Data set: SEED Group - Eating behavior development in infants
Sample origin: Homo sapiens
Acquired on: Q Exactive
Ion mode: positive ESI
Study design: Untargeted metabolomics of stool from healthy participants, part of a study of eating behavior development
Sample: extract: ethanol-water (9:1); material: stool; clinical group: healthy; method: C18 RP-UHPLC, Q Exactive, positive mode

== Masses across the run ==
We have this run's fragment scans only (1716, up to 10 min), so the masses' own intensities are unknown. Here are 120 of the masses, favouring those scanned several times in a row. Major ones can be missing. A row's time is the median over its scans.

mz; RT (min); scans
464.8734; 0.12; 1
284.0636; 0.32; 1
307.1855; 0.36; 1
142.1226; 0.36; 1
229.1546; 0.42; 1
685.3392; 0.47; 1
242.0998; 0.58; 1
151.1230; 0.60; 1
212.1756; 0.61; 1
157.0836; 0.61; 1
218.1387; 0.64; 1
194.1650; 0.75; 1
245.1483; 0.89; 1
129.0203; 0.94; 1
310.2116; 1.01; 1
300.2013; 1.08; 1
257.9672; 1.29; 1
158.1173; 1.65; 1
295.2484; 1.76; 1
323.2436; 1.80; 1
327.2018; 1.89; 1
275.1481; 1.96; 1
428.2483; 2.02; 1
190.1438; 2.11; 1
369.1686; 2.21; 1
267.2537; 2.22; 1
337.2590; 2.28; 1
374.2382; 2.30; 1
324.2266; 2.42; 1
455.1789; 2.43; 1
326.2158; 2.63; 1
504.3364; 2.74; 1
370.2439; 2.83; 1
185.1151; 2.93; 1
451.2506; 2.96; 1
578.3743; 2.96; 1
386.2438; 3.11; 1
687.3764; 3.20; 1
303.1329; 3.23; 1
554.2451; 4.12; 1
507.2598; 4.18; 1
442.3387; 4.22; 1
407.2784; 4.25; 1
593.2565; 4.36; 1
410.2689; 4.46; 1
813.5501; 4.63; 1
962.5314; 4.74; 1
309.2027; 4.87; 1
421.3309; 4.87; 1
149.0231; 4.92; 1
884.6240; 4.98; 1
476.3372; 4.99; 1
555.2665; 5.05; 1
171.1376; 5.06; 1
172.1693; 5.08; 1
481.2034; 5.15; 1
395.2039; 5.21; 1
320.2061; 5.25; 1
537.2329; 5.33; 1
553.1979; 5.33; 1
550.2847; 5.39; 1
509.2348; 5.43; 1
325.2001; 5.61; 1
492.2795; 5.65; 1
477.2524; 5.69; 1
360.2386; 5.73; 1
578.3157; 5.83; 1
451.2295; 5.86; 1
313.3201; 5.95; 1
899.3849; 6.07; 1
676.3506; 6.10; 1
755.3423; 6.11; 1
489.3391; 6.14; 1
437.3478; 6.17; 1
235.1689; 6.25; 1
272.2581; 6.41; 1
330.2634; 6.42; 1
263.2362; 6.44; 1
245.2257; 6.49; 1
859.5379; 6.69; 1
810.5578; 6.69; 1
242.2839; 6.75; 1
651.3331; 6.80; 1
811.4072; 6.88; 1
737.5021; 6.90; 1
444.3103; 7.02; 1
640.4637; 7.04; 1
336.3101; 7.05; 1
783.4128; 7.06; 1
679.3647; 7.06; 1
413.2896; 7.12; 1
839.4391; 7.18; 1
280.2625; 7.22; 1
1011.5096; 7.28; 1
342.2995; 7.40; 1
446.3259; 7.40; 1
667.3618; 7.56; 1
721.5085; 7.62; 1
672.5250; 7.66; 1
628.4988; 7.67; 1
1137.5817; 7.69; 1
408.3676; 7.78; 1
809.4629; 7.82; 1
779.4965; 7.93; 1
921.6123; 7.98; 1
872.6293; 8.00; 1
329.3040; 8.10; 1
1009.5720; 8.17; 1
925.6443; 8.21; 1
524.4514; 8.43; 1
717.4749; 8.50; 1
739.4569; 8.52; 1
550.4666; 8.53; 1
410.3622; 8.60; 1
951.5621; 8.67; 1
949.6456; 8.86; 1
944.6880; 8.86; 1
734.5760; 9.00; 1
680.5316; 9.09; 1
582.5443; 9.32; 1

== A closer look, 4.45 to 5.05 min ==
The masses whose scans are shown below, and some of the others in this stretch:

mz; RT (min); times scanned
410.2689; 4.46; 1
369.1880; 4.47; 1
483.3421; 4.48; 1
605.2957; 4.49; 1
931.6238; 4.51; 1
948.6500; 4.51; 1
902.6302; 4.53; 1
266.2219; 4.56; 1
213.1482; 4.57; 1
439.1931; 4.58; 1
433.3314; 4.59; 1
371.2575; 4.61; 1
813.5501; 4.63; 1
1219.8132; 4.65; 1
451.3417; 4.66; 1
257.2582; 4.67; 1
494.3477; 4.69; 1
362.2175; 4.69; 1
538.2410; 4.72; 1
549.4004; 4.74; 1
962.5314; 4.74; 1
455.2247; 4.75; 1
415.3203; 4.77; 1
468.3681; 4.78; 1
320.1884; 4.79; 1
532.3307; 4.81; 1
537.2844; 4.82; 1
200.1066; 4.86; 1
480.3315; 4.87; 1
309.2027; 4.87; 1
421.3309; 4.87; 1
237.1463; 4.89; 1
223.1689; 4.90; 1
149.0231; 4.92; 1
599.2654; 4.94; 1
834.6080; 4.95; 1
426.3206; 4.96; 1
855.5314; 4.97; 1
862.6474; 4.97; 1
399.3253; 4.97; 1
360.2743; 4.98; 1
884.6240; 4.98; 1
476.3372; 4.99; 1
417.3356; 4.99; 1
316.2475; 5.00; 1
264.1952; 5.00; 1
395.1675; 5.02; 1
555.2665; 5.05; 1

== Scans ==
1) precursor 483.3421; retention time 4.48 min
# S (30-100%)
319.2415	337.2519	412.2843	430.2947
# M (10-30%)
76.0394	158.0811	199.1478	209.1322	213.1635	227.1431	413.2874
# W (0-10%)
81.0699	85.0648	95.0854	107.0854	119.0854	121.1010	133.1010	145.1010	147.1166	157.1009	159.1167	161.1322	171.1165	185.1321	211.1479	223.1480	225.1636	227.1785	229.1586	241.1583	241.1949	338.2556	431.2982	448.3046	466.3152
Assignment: glycocholic acid, C26H43NO6, [M+NH4]+, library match (level 2). SMILES CC(CCC(=O)NCC(=O)O)C1CCC2C3C(O)CC4CC(O)CCC4(C)C3CC(O)C12C. Belongs to Lipids and lipid-like molecules > Steroids and steroid derivatives.
Fragment ions:
430.2947: C26H40NO4+ (loss of 2 H2O + NH3)
412.2843: C26H38NO3+
337.2519: C24H33O+
319.2415: C24H31+
241.1949: C18H25+
241.1583: C17H21O+
229.1586: C16H21O+
227.1785: C17H23+
227.1431: C16H19O+
225.1636: C17H21+
223.1480: C17H19+
213.1635: C16H21+
211.1479: C16H19+
209.1322: C16H17+
199.1478: C15H19+
185.1321: C14H17+
161.1322: C12H17+
159.1167: C12H15+
158.0811: C7H12NO3+ (*C(C)CCC(=O)NCC(=O)O)
157.1009: C12H13+
147.1166: C11H15+
145.1010: C11H13+
107.0854: C8H11+
95.0854: C7H11+
85.0648: C5H9O+
81.0699: C6H9+
76.0394: C2H6NO2+

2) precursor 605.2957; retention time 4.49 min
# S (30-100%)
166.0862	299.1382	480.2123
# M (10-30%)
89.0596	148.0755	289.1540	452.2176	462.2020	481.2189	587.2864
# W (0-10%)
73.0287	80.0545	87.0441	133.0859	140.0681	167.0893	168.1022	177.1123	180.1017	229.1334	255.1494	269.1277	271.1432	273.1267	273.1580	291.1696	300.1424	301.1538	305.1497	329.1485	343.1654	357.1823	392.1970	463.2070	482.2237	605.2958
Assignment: C33H41N4O7+; most likely C33H40N4O7 as [M+H]+. No structure assigned. (p = 0.94). Class: Tetrapyrroles and derivatives.
Fragment ions:
605.2958: C33H41N4O7+ precursor
587.2864: C33H39N4O6+ (loss of H2O)
481.2189: C26H31N3O6+•
480.2123: C26H30N3O6+
462.2020: C26H28N3O5+
452.2176: C25H30N3O5+
301.1538: C17H21N2O3+
299.1382: C17H19N2O3+
291.1696: C16H23N2O3+
289.1540: C16H21N2O3+
271.1432: C16H19N2O2+
180.1017: C10H14NO2+
166.0862: C9H12NO2+
148.0755: C9H10NO+

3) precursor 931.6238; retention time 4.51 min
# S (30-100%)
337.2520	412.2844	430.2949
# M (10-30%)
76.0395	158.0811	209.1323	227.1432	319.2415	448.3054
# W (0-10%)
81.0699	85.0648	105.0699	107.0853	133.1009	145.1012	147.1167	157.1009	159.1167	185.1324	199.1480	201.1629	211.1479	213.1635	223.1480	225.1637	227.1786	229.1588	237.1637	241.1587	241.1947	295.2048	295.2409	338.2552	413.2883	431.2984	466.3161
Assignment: Appears at about the same time as scan 1, and the two masses fit one molecule, C26H43NO6, as [M+NH4]+ there and [2M+H]+ here. That would make the ion C52H87N2O12+.
Fragment ions:
466.3161: C26H44NO6+
448.3054: C26H42NO5+
430.2949: C26H40NO4+
412.2844: C26H38NO3+
337.2520: C24H33O+
319.2415: C24H31+
227.1786: C17H23+
227.1432: C16H19O+
225.1637: C17H21+
213.1635: C16H21+
211.1479: C16H19+
209.1323: C16H17+
199.1480: C15H19+
159.1167: C12H15+
158.0811: C7H12NO3+
76.0395: C2H6NO2+

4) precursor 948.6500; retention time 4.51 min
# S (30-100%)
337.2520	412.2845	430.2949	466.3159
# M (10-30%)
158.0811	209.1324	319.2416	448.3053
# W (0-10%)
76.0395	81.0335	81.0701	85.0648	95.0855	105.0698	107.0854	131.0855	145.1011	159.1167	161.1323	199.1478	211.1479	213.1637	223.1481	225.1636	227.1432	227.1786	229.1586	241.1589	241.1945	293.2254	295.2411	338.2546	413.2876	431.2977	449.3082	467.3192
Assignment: Appears at about the same time as scan 1, and together they fit one molecule, C26H43NO6, as [M+NH4]+ there and [2M+NH4]+ here. [2M+NH4]+ of C26H43NO6; probably glycocholic acid, CC(CCC(=O)NCC(=O)O)C1CCC2C3C(O)CC4CC(O)CCC4(C)C3CC(O)C12C or a near isomer. (p = 0.87). Class: Steroids and steroid derivatives. Another ion of the same compound would help confirm this.
Fragment ions:
466.3159: C26H44NO6+
448.3053: C26H42NO5+
430.2949: C26H40NO4+
412.2845: C26H38NO3+
337.2520: C24H33O+
319.2416: C24H31+
227.1786: C17H23+
227.1432: C16H19O+
213.1637: C16H21+
209.1324: C16H17+
199.1478: C15H19+
158.0811: C7H12NO3+
76.0395: C2H6NO2+

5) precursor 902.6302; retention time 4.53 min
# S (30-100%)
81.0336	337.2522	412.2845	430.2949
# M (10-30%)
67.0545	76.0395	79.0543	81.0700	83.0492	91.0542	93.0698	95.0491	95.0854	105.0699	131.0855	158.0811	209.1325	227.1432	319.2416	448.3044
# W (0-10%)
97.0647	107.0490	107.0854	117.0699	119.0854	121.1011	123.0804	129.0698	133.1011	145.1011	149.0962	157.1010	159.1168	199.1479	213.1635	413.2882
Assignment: Small ions: 159.1168 C12H15+, 158.0811 C7H12NO3+, 157.1010 C12H13+, 149.0962 C10H13O+, 145.1011 C11H13+, 131.0855 C10H11+, 129.0698 C10H9+, 123.0804 C8H11O+, 119.0854 C9H11+, 117.0699 C9H9+, 107.0854 C8H11+, 107.0490 C7H7O+, 105.0699 C8H9+, 97.0647 C6H9O+, 95.0854 C7H11+, 95.0491 C6H7O+, 93.0698 C7H9+, 91.0542 C7H7+, 83.0492 C5H7O+, 81.0700 C6H9+, 81.0336 C5H5O+, 79.0543 C6H7+, 76.0395 C2H6NO2+, 67.0545 C5H7+.

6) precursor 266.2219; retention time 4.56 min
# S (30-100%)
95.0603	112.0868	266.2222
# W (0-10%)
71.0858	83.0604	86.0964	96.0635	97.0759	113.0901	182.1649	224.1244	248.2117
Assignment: C15H28N3O+; most likely C15H27N3O as [M+H]+. No structure assigned. (p = 1.00). Class: Fatty Acyls.
Fragment ions:
266.2222: C15H28N3O+ precursor
248.2117: C15H26N3+ (loss of H2O)
182.1649: C10H20N3+ (loss of C5H8O)
112.0868: C5H10N3+
95.0603: C5H7N2+
86.0964: C5H12N+

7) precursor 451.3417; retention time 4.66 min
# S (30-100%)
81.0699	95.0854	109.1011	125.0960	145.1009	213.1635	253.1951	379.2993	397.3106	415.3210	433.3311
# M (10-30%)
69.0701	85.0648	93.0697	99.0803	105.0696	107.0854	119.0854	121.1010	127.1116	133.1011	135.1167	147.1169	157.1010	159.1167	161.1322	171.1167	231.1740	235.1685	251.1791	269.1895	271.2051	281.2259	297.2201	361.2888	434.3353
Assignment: C27H47O5+; most likely C27H46O5 as [M+H]+. No structure assigned. (p = 0.71). Class: Steroids and steroid derivatives.
Fragment ions:
433.3311: C27H45O4+ (loss of H2O)
415.3210: C27H43O3+ (loss of 2 H2O)
397.3106: C27H41O2+ (loss of 3 H2O)
379.2993: C27H39O+
361.2888: C27H37+
235.1685: C15H23O2+
231.1740: C16H23O+
213.1635: C16H21+
171.1167: C13H15+
161.1322: C12H17+
159.1167: C12H15+
157.1010: C12H13+
147.1169: C11H15+
145.1009: C11H13+
135.1167: C10H15+
127.1116: C8H15O+
125.0960: C8H13O+
119.0854: C9H11+
109.1011: C8H13+
107.0854: C8H11+
105.0696: C8H9+
99.0803: C6H11O+
95.0854: C7H11+
93.0697: C7H9+
85.0648: C5H9O+
81.0699: C6H9+
69.0701: C5H9+

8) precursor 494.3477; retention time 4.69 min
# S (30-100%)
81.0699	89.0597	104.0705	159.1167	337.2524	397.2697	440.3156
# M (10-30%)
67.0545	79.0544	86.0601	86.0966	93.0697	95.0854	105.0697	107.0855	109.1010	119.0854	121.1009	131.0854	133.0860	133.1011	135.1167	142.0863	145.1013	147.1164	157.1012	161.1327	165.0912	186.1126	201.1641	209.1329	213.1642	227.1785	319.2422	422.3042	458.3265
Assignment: C28H48NO6+; most likely C28H47NO6 as [M+H]+. No structure assigned. (p = 0.94). Class: Steroids and steroid derivatives.
Fragment ions:
458.3265: C28H44NO4+ (loss of 2 H2O)
440.3156: C28H42NO3+ (loss of 3 H2O)
422.3042: C28H40NO2+
227.1785: C17H23+
213.1642: C16H21+
209.1329: C16H17+
201.1641: C15H21+
186.1126: C9H16NO3+
165.0912: C10H13O2+
161.1327: C12H17+
159.1167: C12H15+
157.1012: C12H13+
147.1164: C11H15+
145.1013: C11H13+
142.0863: C7H12NO2+
135.1167: C10H15+
131.0854: C10H11+
119.0854: C9H11+
109.1010: C8H13+
107.0855: C8H11+
105.0697: C8H9+
104.0705: C4H10NO2+
95.0854: C7H11+
93.0697: C7H9+
86.0966: C5H12N+
86.0601: C4H8NO+
81.0699: C6H9+
79.0544: C6H7+
67.0545: C5H7+

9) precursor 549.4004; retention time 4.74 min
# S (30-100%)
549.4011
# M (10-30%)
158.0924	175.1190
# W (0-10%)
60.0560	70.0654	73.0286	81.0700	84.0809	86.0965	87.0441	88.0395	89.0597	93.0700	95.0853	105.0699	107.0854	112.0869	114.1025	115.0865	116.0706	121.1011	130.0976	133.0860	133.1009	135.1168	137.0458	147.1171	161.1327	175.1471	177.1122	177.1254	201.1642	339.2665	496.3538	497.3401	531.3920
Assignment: [M+H]+ of C30H52N4O5: Arg-UDCA, CC(CCC(=O)NC(CCCNC(=N)N)C(=O)O)C1CCC2C3C(O)CC4CC(O)CCC4(C)C3CCC12C, or an isomer much like it. (p = 0.91). Class: Steroids and steroid derivatives.
Fragment ions:
549.4011: C30H53N4O5+ precursor
531.3920: C30H51N4O4+ (loss of H2O)
496.3538: C30H46N3O3+ (loss of 2 H2O + NH3)
201.1642: C15H21+
175.1471: C13H19+
175.1190: C6H15N4O2+
161.1327: C12H17+
158.0924: C6H12N3O2+
147.1171: C11H15+
137.0458: C5H5N4O+
135.1168: C10H15+
130.0976: C5H12N3O+
116.0706: C5H10NO2+
115.0865: C5H11N2O+
114.1025: C5H12N3+
112.0869: C5H10N3+
107.0854: C8H11+
105.0699: C8H9+
95.0853: C7H11+
93.0700: C7H9+
88.0395: C3H6NO2+
87.0441: C4H7O2+
86.0965: C5H12N+
84.0809: C5H10N+
81.0700: C6H9+
73.0286: C3H5O2+
70.0654: C4H8N+

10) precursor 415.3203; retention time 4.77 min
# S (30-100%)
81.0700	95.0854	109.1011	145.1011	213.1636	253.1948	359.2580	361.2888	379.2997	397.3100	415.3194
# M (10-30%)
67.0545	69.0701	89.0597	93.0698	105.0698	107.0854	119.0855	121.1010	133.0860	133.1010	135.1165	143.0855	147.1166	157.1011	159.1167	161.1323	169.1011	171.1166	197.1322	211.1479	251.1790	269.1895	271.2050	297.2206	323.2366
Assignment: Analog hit: 5beta-Bufol | CC(CCCC(C)(O)CO)C1CCC2C3C(O)CC4CC(O)CCC4(C)C3CC(O)C12C | [M+H-2H2O]+ | delta -2.0157 | -H2. (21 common, 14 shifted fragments) That gives C27H43O3+. The scaffold is a hypothesis.
Fragment ions:
415.3194: C27H43O3+ precursor
397.3100: C27H41O2+ (loss of H2O)
379.2997: C27H39O+ (loss of 2 H2O)
361.2888: C27H37+ (loss of 3 H2O)
297.2206: C21H29O+
271.2050: C19H27O+
269.1895: C19H25O+
253.1948: C19H25+
213.1636: C16H21+
211.1479: C16H19+
197.1322: C15H17+
171.1166: C13H15+
169.1011: C13H13+
161.1323: C12H17+
159.1167: C12H15+
157.1011: C12H13+
147.1166: C11H15+
145.1011: C11H13+
143.0855: C11H11+
135.1165: C10H15+
119.0855: C9H11+
109.1011: C8H13+
107.0854: C8H11+
105.0698: C8H9+
95.0854: C7H11+
93.0698: C7H9+

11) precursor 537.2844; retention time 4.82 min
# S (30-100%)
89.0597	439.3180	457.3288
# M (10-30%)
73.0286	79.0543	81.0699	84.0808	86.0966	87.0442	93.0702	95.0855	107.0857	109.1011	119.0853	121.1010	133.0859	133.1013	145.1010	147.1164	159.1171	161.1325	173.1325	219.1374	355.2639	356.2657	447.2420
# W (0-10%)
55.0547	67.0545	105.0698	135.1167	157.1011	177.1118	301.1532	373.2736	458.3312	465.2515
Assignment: Neutral losses: SO3 to 457.3288. Small ions: 173.1325 C13H17+, 161.1325 C12H17+, 159.1171 C12H15+, 157.1011 C12H13+, 147.1164 C11H15+, 145.1010 C11H13+, 135.1167 C10H15+, 119.0853 C9H11+, 109.1011 C8H13+, 107.0857 C8H11+, 105.0698 C8H9+, 95.0855 C7H11+, 93.0702 C7H9+, 89.0597 C4H9O2+, 87.0442 C4H7O2+, 86.0966 C5H12N+, 84.0808 C5H10N+, 81.0699 C6H9+, 79.0543 C6H7+, 73.0286 C3H5O2+, 67.0545 C5H7+, 55.0547 C4H7+.

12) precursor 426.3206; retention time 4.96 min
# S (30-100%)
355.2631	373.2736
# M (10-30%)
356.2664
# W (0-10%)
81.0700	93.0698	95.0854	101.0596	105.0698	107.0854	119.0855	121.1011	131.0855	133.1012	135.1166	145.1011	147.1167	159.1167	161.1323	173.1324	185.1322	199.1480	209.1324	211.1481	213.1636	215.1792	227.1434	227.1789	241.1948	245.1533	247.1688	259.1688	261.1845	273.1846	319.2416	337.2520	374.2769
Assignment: Putatively cholic acid (C24H40O5, [M+NH4]+): CC(CCC(=O)O)C1CCC2C3C(O)CC4CC(O)CCC4(C)C3CC(O)C12C. Compound class: Steroids and steroid derivatives.
Fragment ions:
373.2736: C24H37O3+ (loss of 2 H2O + NH3)
355.2631: C24H35O2+
337.2520: C24H33O+
227.1789: C17H23+
227.1434: C16H19O+
215.1792: C16H23+
213.1636: C16H21+
211.1481: C16H19+
209.1324: C16H17+
199.1480: C15H19+
185.1322: C14H17+
173.1324: C13H17+
161.1323: C12H17+
159.1167: C12H15+
147.1167: C11H15+
145.1011: C11H13+
131.0855: C10H11+
119.0855: C9H11+
107.0854: C8H11+
105.0698: C8H9+
101.0596: C5H9O2+ (*C(C)CCC(=O)O)
95.0854: C7H11+
93.0698: C7H9+
81.0700: C6H9+

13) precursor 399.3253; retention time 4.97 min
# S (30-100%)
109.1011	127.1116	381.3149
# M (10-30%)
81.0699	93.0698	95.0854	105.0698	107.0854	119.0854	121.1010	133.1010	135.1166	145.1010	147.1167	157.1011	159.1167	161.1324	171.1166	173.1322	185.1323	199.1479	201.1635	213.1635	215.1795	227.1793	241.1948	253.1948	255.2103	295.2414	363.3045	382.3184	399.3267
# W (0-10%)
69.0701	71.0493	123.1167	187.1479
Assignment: Ion formula C27H43O2+; adduct and structure open. (p = 1.00). Class: Steroids and steroid derivatives.
Fragment ions:
399.3267: C27H43O2+ precursor
381.3149: C27H41O+ (loss of H2O)
363.3045: C27H39+ (loss of 2 H2O)
295.2414: C22H31+
255.2103: C19H27+
253.1948: C19H25+
241.1948: C18H25+
227.1793: C17H23+
215.1795: C16H23+
213.1635: C16H21+
201.1635: C15H21+
199.1479: C15H19+
187.1479: C14H19+
185.1323: C14H17+
173.1322: C13H17+
171.1166: C13H15+
161.1324: C12H17+
159.1167: C12H15+
157.1011: C12H13+
147.1167: C11H15+
145.1010: C11H13+
135.1166: C10H15+
127.1116: C8H15O+
123.1167: C9H15+
119.0854: C9H11+
109.1011: C8H13+
107.0854: C8H11+
105.0698: C8H9+
95.0854: C7H11+
93.0698: C7H9+
81.0699: C6H9+
71.0493: C4H7O+
69.0701: C5H9+

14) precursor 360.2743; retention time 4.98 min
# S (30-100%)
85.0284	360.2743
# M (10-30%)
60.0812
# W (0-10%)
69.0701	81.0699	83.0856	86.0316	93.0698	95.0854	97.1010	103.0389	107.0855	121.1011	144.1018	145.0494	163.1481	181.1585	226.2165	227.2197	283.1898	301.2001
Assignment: Level 3: CAR 12:0;O | C19H37NO5 | [M+H]+.
Fragment ions:
360.2743: C19H38NO5+ precursor
226.2165: C14H28NO+
145.0494: C6H9O4+
144.1018: C7H14NO2+
103.0389: C4H7O3+
85.0284: C4H5O2+
60.0812: C3H10N+

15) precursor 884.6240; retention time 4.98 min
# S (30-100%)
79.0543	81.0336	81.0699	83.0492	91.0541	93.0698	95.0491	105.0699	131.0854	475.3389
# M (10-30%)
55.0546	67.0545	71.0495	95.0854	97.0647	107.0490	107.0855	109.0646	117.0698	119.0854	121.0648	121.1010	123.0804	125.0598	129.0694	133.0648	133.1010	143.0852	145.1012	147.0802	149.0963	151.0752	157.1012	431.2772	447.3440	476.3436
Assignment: Small ions: 157.1012 C12H13+, 149.0963 C10H13O+, 145.1012 C11H13+, 143.0852 C11H11+, 131.0854 C10H11+, 129.0694 C10H9+, 125.0598 C7H9O2+, 123.0804 C8H11O+, 121.0648 C8H9O+, 119.0854 C9H11+, 117.0698 C9H9+, 107.0855 C8H11+, 107.0490 C7H7O+, 105.0699 C8H9+, 97.0647 C6H9O+, 95.0854 C7H11+, 95.0491 C6H7O+, 93.0698 C7H9+, 91.0541 C7H7+, 83.0492 C5H7O+, 81.0699 C6H9+, 81.0336 C5H5O+, 79.0543 C6H7+, 71.0495 C4H7O+, 67.0545 C5H7+, 55.0546 C4H7+.

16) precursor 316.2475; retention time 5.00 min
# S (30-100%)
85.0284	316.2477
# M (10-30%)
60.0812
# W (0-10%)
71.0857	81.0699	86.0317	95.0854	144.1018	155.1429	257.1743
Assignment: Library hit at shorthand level: CAR 10:0 | C17H33NO4 | [M+H]+. Compound class: acylcarnitine.
Fragment ions:
316.2477: C17H34NO4+ precursor
257.1743: C14H25O4+ (loss of C3H9N)
155.1429: C10H19O+
144.1018: C7H14NO2+
95.0854: C7H11+
85.0284: C4H5O2+
81.0699: C6H9+
71.0857: C5H11+
60.0812: C3H10N+

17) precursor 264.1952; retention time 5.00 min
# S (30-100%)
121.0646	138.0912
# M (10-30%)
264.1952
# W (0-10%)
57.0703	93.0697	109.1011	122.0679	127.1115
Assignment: C16H25NO2, [M+H]+, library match (level 2). SMILES CCCCCCCC(=O)NCCc1ccc(O)cc1.
Fragment ions:
264.1952: C16H26NO2+ precursor
138.0912: C8H12NO+
127.1115: C8H15O+
121.0646: C8H9O+
109.1011: C8H13+
93.0697: C7H9+
57.0703: C4H9+ (*CCCC)

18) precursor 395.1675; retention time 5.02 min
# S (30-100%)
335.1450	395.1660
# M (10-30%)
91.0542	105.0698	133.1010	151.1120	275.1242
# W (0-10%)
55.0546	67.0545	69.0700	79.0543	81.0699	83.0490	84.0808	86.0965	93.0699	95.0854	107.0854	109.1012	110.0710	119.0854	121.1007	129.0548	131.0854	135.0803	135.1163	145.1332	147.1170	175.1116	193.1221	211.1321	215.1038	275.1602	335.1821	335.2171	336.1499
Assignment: C18H28NaO8+; most likely C18H28O8 as [M+Na]+. No structure assigned. (p = 0.96). Class: Carboxylic acids and derivatives.
Fragment ions:
395.1660: C18H28NaO8+ precursor
335.1450: C16H24NaO6+ (loss of C2H4O2)
275.1602: C15H24NaO3+
275.1242: C14H20NaO4+
215.1038: C12H16NaO2+
211.1321: C12H19O3+
193.1221: C12H17O2+
175.1116: C12H15O+
151.1120: C10H15O+
147.1170: C11H15+
135.1163: C10H15+
135.0803: C9H11O+
131.0854: C10H11+
129.0548: C6H9O3+
119.0854: C9H11+
109.1012: C8H13+
107.0854: C8H11+
105.0698: C8H9+
95.0854: C7H11+
93.0699: C7H9+
91.0542: C7H7+
83.0490: C5H7O+
81.0699: C6H9+
79.0543: C6H7+
69.0700: C5H9+
67.0545: C5H7+
55.0546: C4H7+

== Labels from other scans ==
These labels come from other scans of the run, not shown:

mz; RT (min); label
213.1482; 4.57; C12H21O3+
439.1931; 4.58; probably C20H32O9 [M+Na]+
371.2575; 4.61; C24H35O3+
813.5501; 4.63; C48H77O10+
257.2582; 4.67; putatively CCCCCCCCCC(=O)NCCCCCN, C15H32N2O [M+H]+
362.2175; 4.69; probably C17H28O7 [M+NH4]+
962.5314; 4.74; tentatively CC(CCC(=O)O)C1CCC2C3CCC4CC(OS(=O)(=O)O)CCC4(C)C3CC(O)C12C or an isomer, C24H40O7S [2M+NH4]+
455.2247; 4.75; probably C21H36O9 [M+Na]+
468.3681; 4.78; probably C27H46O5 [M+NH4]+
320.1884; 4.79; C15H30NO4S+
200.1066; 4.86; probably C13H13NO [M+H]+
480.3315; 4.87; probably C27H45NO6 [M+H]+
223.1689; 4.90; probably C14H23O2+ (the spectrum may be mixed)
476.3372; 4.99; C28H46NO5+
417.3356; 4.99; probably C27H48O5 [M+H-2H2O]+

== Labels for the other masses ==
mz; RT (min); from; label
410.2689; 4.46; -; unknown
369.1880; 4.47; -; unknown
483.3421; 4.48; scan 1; putatively glycocholic acid, C26H43NO6 [M+NH4]+
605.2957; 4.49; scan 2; probably C33H40N4O7 [M+H]+
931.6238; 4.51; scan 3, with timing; probably [2M+H]+ of the molecule that gives 483.3421 (putatively glycocholic acid)
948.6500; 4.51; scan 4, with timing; probably [2M+NH4]+ of the molecule that gives 483.3421 (putatively glycocholic acid)
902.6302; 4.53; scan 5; unknown
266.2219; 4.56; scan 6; probably C15H27N3O [M+H]+
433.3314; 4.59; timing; probably [M+H-H2O]+ of the molecule that gives 451.3417 (C27H46O5)
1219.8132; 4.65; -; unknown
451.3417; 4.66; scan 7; probably C27H46O5 [M+H]+
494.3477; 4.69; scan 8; probably C28H47NO6 [M+H]+
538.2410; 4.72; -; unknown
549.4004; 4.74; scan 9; Arg-UDCA or an isomer, C30H52N4O5 [M+H]+
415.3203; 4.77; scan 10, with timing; probably [M+H-2H2O]+ of the molecule that gives 468.3681 (C27H46O5)
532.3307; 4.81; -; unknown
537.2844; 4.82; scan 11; unknown
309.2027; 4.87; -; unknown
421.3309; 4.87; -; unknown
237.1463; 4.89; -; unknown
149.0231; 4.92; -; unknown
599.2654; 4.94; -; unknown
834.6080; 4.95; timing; probably [2M+NH4]+ of the molecule that gives 426.3206 (putatively cholic acid)
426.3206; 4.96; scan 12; putatively cholic acid, C24H40O5 [M+NH4]+
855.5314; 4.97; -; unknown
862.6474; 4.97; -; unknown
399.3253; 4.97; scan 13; C27H43O2+
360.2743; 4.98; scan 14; CAR 12:0;O, C19H37NO5 [M+H]+
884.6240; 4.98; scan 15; unknown
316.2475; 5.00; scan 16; putatively CAR 10:0, C17H33NO4 [M+H]+
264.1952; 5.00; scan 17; putatively CCCCCCCC(=O)NCCc1ccc(O)cc1, C16H25NO2 [M+H]+
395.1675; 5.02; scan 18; probably C18H28O8 [M+Na]+
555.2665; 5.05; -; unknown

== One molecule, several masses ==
- At 4.48 min, 3 masses probably come from one molecule, putatively glycocholic acid (C26H43NO6): 483.3421 [M+NH4]+, 931.6238 [2M+H]+ and 948.6500 [2M+NH4]+.
- At 4.66 min, 2 masses probably come from one molecule, C27H46O5: 451.3417 [M+H]+ and 433.3314 [M+H-H2O]+.
- At 4.78 min, 2 masses probably come from one molecule, C27H46O5: 468.3681 [M+NH4]+ and 415.3203 [M+H-2H2O]+.
- At 4.96 min, 2 masses probably come from one molecule, putatively cholic acid (C24H40O5): 426.3206 [M+NH4]+ and 834.6080 [2M+NH4]+.